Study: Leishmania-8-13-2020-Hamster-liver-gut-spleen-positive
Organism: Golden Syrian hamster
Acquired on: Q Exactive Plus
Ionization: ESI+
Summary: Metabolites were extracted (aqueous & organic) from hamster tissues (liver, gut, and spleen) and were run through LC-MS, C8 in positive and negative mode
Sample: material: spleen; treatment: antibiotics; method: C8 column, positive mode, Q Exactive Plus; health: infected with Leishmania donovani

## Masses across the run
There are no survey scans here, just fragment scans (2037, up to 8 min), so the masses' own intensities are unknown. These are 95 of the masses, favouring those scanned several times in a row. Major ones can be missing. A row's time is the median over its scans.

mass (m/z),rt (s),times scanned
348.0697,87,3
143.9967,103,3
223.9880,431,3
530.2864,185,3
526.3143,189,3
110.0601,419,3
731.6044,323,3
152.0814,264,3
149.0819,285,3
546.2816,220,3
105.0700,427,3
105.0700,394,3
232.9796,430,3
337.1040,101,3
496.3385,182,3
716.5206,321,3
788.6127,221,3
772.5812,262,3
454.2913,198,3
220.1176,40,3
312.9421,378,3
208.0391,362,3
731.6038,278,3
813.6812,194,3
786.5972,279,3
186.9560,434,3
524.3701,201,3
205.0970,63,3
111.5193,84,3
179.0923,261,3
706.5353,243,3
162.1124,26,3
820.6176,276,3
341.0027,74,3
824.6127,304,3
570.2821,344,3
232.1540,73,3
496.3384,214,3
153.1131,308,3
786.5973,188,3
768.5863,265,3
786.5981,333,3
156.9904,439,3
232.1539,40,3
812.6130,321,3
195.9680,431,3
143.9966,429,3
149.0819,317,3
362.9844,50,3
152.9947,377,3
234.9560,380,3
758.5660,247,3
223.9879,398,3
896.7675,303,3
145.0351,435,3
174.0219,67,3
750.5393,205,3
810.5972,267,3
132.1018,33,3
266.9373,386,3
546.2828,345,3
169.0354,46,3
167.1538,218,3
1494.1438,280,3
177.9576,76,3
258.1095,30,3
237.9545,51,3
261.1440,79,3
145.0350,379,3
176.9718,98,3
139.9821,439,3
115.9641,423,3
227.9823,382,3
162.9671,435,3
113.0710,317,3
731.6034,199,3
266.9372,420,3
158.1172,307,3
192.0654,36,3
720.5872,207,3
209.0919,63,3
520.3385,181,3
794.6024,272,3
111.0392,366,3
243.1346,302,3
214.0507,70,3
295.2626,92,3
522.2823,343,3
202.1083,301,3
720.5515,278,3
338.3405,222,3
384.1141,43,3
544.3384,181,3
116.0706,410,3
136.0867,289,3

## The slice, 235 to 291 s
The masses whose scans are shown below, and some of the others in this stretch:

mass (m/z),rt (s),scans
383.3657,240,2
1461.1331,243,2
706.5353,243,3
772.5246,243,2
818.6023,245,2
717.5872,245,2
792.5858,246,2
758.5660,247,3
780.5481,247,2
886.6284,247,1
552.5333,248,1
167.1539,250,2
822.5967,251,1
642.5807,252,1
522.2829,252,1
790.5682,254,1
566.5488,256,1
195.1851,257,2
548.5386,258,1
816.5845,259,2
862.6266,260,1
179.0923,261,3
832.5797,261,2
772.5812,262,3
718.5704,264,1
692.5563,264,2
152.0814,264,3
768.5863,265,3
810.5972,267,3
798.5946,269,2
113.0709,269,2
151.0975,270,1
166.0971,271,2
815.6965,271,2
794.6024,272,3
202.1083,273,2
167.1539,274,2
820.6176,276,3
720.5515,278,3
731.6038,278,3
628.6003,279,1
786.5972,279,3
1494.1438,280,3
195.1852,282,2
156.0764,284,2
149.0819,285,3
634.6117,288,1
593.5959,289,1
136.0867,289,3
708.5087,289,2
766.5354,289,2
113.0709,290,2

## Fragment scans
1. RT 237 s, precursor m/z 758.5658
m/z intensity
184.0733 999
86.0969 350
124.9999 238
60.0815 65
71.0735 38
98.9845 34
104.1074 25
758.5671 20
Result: Lipid: PC 34:2 (C42H80NO8P, [M+H]+). Sum composition; the individual chains are not resolved.
Assigned peaks: 60.0815: C3H10N+ | 86.0969: C5H12N+ | 124.9999: C2H6O4P+ | 184.0733: C5H15NO4P+ | 758.5671: C42H81NO8P+ (precursor)

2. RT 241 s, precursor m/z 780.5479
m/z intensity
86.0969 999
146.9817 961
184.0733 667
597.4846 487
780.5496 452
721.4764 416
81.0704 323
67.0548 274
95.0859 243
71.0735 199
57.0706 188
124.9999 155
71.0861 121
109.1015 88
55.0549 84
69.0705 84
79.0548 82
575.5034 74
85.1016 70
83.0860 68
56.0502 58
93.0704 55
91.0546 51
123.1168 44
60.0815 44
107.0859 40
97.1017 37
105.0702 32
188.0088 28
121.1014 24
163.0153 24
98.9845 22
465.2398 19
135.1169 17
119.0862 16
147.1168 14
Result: Appears at about the same time as scan 1, and the two masses fit one molecule, C42H80NO8P, as [M+H]+ there and [M+Na]+ here. So this ion is probably C42H80NNaO8P+.
Assigned peaks: 55.0549: C4H7+ | 56.0502: C3H6N+ | 57.0706: C4H9+ | 60.0815: C3H10N+ | 67.0548: C5H7+ | 69.0705: C5H9+ | 71.0861: C5H11+ | 79.0548: C6H7+ | 81.0704: C6H9+ | 83.0860: C6H11+ | 85.1016: C6H13+ | 86.0969: C5H12N+ | 91.0546: C7H7+ | 93.0704: C7H9+ | 95.0859: C7H11+ | 109.1015: C8H13+ | 123.1168: C9H15+ | 146.9817: C2H5NaO4P+ | 721.4764: C39H71NaO8P+ (C3H9N lost) | 780.5496: C42H80NNaO8P+ (precursor)

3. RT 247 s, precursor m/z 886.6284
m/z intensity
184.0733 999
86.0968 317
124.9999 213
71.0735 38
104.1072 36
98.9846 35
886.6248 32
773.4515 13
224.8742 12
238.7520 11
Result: PC 44:8, C52H88NO8P, [M+H]+; phosphatidylcholine by its class-specific fragments. Sum composition; the individual chains are not resolved.
Assigned peaks: 86.0968: C5H12N+ | 124.9999: C2H6O4P+ | 184.0733: C5H15NO4P+ | 886.6248: C52H89NO8P+ (precursor)

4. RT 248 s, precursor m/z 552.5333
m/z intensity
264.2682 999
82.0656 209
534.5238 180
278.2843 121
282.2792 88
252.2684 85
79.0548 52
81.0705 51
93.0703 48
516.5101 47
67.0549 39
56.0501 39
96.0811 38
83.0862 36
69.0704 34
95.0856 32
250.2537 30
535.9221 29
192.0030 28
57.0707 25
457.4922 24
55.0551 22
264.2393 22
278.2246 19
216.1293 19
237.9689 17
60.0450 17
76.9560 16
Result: The fragments point to ceramide: Cer 18:1;O2/17:0, C35H69NO3, [M+H]+. Double-bond positions are not determined.
Assigned peaks: 79.0548: C6H7+ | 81.0705: C6H9+ | 82.0656: C5H8N+ | 93.0703: C7H9+ | 252.2684: C17H34N+ | 264.2682: C18H34N+ | 278.2843: C19H36N+ | 282.2792: C18H36NO+ | 534.5238: C35H68NO2+ (H2O lost)

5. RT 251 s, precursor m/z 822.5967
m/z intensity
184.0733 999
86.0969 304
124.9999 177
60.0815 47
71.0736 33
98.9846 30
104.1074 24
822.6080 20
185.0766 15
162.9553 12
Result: Ion formula C47H85NO8P+; adduct and structure open. (p = 0.99). Likely class: Glycerophospholipids.
Assigned peaks: 60.0815: C3H10N+ | 86.0969: C5H12N+ | 124.9999: C2H6O4P+ | 184.0733: C5H15NO4P+ | 822.6080: C47H85NO8P+ (precursor)

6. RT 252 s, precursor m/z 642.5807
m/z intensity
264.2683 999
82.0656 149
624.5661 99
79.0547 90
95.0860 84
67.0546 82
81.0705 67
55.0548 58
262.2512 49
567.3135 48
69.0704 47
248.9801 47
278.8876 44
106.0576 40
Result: Probably Cer 42:5;O2, C42H75NO3, as [M+H]+. (p = 0.79).
Assigned peaks: 55.0548: C4H7+ | 67.0546: C5H7+ | 69.0704: C5H9+ | 79.0547: C6H7+ | 81.0705: C6H9+ | 82.0656: C5H8N+ | 95.0860: C7H11+ | 264.2683: C18H34N+

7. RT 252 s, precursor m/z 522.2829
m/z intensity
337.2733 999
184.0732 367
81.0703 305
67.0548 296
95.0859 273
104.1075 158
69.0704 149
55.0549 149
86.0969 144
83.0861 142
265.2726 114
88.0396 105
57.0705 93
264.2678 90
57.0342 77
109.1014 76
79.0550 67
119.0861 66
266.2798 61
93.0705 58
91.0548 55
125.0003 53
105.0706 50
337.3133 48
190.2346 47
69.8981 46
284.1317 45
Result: Probably LPS 18:2, C24H44NO9P, as [M+H]+. (p = 0.80).
Assigned peaks: 55.0549: C4H7+ | 57.0342: C3H5O+ | 57.0705: C4H9+ | 67.0548: C5H7+ | 69.0704: C5H9+ | 79.0550: C6H7+ | 81.0703: C6H9+ | 83.0861: C6H11+ | 86.0969: C5H12N+ | 88.0396: C3H6NO2+ | 91.0548: C7H7+ | 93.0705: C7H9+ | 95.0859: C7H11+ | 104.1075: C5H14NO+ | 105.0706: C8H9+ | 109.1014: C8H13+ | 119.0861: C9H11+ | 125.0003: C2H6O4P+ | 184.0732: C5H15NO4P+ | 337.2733: C21H37O3+

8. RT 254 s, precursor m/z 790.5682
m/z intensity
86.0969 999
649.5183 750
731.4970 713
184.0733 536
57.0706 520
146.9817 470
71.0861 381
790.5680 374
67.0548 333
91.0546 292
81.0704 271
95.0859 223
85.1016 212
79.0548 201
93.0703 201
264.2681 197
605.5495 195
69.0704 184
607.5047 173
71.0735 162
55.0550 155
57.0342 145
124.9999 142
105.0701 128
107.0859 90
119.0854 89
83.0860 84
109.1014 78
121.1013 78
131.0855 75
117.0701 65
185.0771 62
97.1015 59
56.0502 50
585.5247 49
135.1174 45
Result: Best ion formula, uncertain: C44H82NNaO7P+. (p = 0.69). Likely class: Glycerophospholipids.
Assigned peaks: 55.0550: C4H7+ | 56.0502: C3H6N+ | 57.0342: C3H5O+ | 57.0706: C4H9+ | 67.0548: C5H7+ | 69.0704: C5H9+ | 71.0861: C5H11+ | 79.0548: C6H7+ | 81.0704: C6H9+ | 83.0860: C6H11+ | 85.1016: C6H13+ | 86.0969: C5H12N+ | 91.0546: C7H7+ | 93.0703: C7H9+ | 95.0859: C7H11+ | 97.1015: C7H13+ | 105.0701: C8H9+ | 107.0859: C8H11+ | 109.1014: C8H13+ | 117.0701: C9H9+ | 119.0854: C9H11+ | 121.1013: C9H13+ | 131.0855: C10H11+ | 135.1174: C10H15+ | 146.9817: C2H5NaO4P+ | 731.4970: C41H73NaO7P+ (C3H9N lost) | 790.5680: C44H82NNaO7P+ (precursor)

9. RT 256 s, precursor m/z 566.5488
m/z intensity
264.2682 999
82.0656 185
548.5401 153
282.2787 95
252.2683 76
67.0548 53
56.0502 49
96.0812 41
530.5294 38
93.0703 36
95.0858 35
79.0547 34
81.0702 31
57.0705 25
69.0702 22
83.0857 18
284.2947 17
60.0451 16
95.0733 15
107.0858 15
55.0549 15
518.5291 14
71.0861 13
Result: Fragments are those of a ceramide. Mass fits Cer 18:1;O2/18:0, C36H71NO3, as [M+H]+.
Assigned peaks: 56.0502: C3H6N+ | 67.0548: C5H7+ | 82.0656: C5H8N+ | 96.0812: C6H10N+ | 252.2683: C17H34N+ | 264.2682: C18H34N+ | 282.2787: C18H36NO+ | 548.5401: C36H70NO2+ (H2O lost)

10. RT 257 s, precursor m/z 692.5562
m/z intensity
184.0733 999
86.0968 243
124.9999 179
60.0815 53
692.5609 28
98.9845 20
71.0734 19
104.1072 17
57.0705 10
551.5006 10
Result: Level 3: PC O-30:0 | C38H78NO7P | [M+H]+. Only the total of carbons and double bonds is known.
Assigned peaks: 60.0815: C3H10N+ | 86.0968: C5H12N+ | 124.9999: C2H6O4P+ | 184.0733: C5H15NO4P+ | 692.5609: C38H79NO7P+ (precursor)

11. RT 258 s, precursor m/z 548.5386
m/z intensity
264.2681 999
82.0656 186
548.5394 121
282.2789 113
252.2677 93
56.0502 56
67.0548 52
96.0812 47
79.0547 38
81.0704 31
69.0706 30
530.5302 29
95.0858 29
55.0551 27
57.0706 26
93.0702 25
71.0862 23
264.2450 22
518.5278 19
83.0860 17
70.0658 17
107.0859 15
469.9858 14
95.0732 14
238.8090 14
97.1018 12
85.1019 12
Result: Comes out with scan 9, and the two masses fit one molecule, C36H71NO3, as [M+H]+ there and [M+H-H2O]+ here. That would make the ion C36H70NO2+.
Assigned peaks: 56.0502: C3H6N+ | 67.0548: C5H7+ | 82.0656: C5H8N+ | 96.0812: C6H10N+ | 264.2681: C18H34N+ | 282.2789: C18H36NO+ | 548.5394: C36H70NO2+ (precursor)

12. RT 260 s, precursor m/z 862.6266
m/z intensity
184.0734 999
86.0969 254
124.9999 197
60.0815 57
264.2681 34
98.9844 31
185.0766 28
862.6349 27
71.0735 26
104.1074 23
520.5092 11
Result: Fragments are those of a phosphatidylcholine. Mass fits PC 42:6, C50H88NO8P, as [M+H]+.
Assigned peaks: 60.0815: C3H10N+ | 86.0969: C5H12N+ | 124.9999: C2H6O4P+ | 184.0734: C5H15NO4P+ | 862.6349: C50H89NO8P+ (precursor)

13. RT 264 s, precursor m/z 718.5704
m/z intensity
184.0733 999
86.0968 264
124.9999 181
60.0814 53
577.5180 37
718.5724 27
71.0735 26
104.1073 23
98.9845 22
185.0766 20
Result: [M+H]+ of PC O-32:1, C40H80NO7P (rule-based lipid annotation).
Assigned peaks: 60.0814: C3H10N+ | 86.0968: C5H12N+ | 124.9999: C2H6O4P+ | 184.0733: C5H15NO4P+ | 718.5724: C40H81NO7P+ (precursor)

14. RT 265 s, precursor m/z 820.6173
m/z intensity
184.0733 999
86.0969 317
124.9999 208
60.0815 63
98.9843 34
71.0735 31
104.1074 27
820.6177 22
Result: Level 3: PC O-40:6 | C48H86NO7P | [M+H]+.
Assigned peaks: 60.0815: C3H10N+ | 86.0969: C5H12N+ | 124.9999: C2H6O4P+ | 184.0733: C5H15NO4P+ | 820.6177: C48H87NO7P+ (precursor)

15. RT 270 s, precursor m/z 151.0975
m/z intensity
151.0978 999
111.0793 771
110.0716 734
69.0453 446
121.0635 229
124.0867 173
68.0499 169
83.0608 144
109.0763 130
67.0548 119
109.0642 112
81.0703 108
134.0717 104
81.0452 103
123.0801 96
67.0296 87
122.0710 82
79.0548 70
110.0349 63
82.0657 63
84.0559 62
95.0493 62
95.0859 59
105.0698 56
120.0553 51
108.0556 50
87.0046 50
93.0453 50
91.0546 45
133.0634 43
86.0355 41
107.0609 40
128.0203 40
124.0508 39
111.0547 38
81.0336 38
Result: Ion formula C7H11N4+; adduct and structure open. (p = 0.99).
Assigned peaks: 67.0296: C3H3N2+ (C4H8N2 lost) | 67.0548: C5H7+ (C2H4N4 lost) | 68.0499: C4H6N+ (C3H5N3 lost) | 69.0453: C3H5N2+ (C4H6N2 lost) | 81.0452: C4H5N2+ (C3H6N2 lost) | 82.0657: C5H8N+ (C2H3N3 lost) | 83.0608: C4H7N2+ (C3H4N2 lost) | 84.0559: C3H6N3+ (C4H5N lost) | 93.0453: C5H5N2+ (C2H6N2 lost) | 107.0609: C6H7N2+ (CH4N2 lost) | 108.0556: C5H6N3+ (C2H5N lost) | 109.0642: C5H7N3+• | 109.0763: C6H9N2+ (CH2N2 lost) | 110.0716: C5H8N3+ (C2H3N lost) | 120.0553: C6H6N3+ (CH5N lost) | 121.0635: C6H7N3+• | 122.0710: C6H8N3+ (CH3N lost) | 123.0801: C6H9N3+• | 124.0867: C6H10N3+ (HCN lost) | 134.0717: C7H8N3+ (NH3 lost) | 151.0978: C7H11N4+ (precursor)

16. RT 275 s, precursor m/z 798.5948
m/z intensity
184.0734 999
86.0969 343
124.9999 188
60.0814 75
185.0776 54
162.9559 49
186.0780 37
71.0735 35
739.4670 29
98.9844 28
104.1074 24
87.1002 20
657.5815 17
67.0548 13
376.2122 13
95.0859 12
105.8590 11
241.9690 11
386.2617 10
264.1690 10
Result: Ion formula C45H85NO8P+; adduct and structure open. (p = 1.00). Likely class: Glycerophospholipids.
Assigned peaks: 60.0814: C3H10N+ | 86.0969: C5H12N+ | 124.9999: C2H6O4P+ | 184.0734: C5H15NO4P+

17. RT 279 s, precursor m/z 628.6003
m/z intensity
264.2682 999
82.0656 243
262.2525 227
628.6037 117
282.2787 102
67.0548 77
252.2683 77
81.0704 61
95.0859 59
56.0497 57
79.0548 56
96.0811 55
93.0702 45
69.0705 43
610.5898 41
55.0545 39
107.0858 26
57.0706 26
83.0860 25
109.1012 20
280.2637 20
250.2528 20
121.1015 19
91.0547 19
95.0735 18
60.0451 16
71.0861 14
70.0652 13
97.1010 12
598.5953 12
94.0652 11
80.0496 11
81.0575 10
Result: Fragments are those of a ceramide. Mass fits Cer 18:1;O2/24:2, C42H79NO3, as [M+H-H2O]+.
Assigned peaks: 56.0497: C3H6N+ | 67.0548: C5H7+ | 69.0705: C5H9+ | 79.0548: C6H7+ | 81.0704: C6H9+ | 82.0656: C5H8N+ | 93.0702: C7H9+ | 95.0859: C7H11+ | 96.0811: C6H10N+ | 252.2683: C17H34N+ | 262.2525: C18H32N+ | 264.2682: C18H34N+ | 282.2787: C18H36NO+ | 628.6037: C42H78NO2+ (precursor)

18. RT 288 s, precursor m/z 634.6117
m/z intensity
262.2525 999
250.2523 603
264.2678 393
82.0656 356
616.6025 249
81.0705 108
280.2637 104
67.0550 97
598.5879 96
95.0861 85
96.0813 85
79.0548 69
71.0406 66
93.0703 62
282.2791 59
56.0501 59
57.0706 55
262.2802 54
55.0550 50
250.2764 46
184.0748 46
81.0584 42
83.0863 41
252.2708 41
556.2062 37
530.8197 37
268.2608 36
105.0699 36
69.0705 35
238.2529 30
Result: [M+H]+ of Cer 41:2;O2, C41H79NO3 (rule-based lipid annotation).
Assigned peaks: 55.0550: C4H7+ | 56.0501: C3H6N+ | 57.0706: C4H9+ | 67.0550: C5H7+ | 79.0548: C6H7+ | 81.0705: C6H9+ | 82.0656: C5H8N+ | 83.0863: C6H11+ | 93.0703: C7H9+ | 95.0861: C7H11+ | 96.0813: C6H10N+ | 250.2523: C17H32N+ | 262.2525: C18H32N+ | 264.2678: C18H34N+ | 280.2637: C18H34NO+ | 282.2791: C18H36NO+ | 616.6025: C41H78NO2+ (H2O lost)

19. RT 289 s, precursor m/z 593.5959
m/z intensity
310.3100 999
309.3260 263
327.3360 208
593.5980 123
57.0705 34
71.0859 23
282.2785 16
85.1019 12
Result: [M+H]+ of C38H76N2O2; probably CCCCCCCCCCCCCCCCCC(=O)NCCNC(=O)CCCCCCCCCCCCCCCCC or a near isomer. (p = 0.75).
Assigned peaks: 309.3260: C20H41N2+ | 310.3100: C20H40NO+ | 593.5980: C38H77N2O2+ (precursor)

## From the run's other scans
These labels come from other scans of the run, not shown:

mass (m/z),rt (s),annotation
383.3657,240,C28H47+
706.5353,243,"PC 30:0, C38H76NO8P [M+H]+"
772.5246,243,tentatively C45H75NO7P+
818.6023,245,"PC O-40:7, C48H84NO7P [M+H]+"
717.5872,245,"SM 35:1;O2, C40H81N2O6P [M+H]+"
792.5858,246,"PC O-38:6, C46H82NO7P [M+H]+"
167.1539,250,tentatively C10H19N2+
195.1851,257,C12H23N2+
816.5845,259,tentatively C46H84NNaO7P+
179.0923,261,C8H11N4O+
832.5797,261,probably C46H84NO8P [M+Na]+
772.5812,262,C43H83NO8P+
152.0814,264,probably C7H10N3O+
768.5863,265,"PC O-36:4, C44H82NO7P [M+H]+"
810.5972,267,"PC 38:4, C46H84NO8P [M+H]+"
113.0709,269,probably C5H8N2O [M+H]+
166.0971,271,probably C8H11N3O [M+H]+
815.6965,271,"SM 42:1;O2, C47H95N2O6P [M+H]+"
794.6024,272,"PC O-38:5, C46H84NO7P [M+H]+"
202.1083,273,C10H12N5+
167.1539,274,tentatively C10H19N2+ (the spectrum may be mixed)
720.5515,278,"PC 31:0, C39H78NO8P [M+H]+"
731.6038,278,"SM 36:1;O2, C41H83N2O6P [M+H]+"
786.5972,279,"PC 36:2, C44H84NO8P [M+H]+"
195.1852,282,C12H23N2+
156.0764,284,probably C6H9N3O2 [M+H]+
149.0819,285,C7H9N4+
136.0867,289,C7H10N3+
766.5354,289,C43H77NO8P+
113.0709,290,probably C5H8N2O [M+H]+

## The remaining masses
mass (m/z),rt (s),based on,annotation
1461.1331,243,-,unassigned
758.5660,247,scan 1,"PC 34:2, C42H80NO8P [M+H]+"
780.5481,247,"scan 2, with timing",probably [M+Na]+ of the molecule that gives 758.5660 (PC 34:2)
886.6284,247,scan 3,"PC 44:8, C52H88NO8P [M+H]+"
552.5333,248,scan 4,"Cer 18:1;O2/17:0, C35H69NO3 [M+H]+"
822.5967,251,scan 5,C47H85NO8P+
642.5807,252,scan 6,"likely Cer 42:5;O2, C42H75NO3 [M+H]+"
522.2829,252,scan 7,"likely LPS 18:2, C24H44NO9P [M+H]+"
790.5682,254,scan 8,tentatively C44H82NNaO7P+
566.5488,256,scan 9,"Cer 18:1;O2/18:0, C36H71NO3 [M+H]+"
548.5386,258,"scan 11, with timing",probably [M+H-H2O]+ of the molecule that gives 566.5488 (Cer 18:1;O2/18:0)
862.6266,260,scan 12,"PC 42:6, C50H88NO8P [M+H]+"
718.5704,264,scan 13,"PC O-32:1, C40H80NO7P [M+H]+"
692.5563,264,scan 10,"PC O-30:0, C38H78NO7P [M+H]+"
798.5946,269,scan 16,C45H85NO8P+
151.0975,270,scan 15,C7H11N4+
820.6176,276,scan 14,"PC O-40:6, C48H86NO7P [M+H]+"
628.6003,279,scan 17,"Cer 18:1;O2/24:2, C42H79NO3 [M+H-H2O]+"
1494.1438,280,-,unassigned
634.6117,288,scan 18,"Cer 41:2;O2, C41H79NO3 [M+H]+"
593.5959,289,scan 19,"likely CCCCCCCCCCCCCCCCCC(=O)NCCNC(=O)CCCCCCCCCCCCCCCCC or an isomer, C38H76N2O2 [M+H]+, usually a lab contaminant"
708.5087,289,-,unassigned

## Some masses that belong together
- At 247 s, 2 masses probably come from one molecule, PC 34:2 (C42H80NO8P): 758.5660 [M+H]+ and 780.5481 [M+Na]+.
- At 256 s, 2 masses probably come from one molecule, Cer 18:1;O2/18:0 (C36H71NO3): 566.5488 [M+H]+ and 548.5386 [M+H-H2O]+.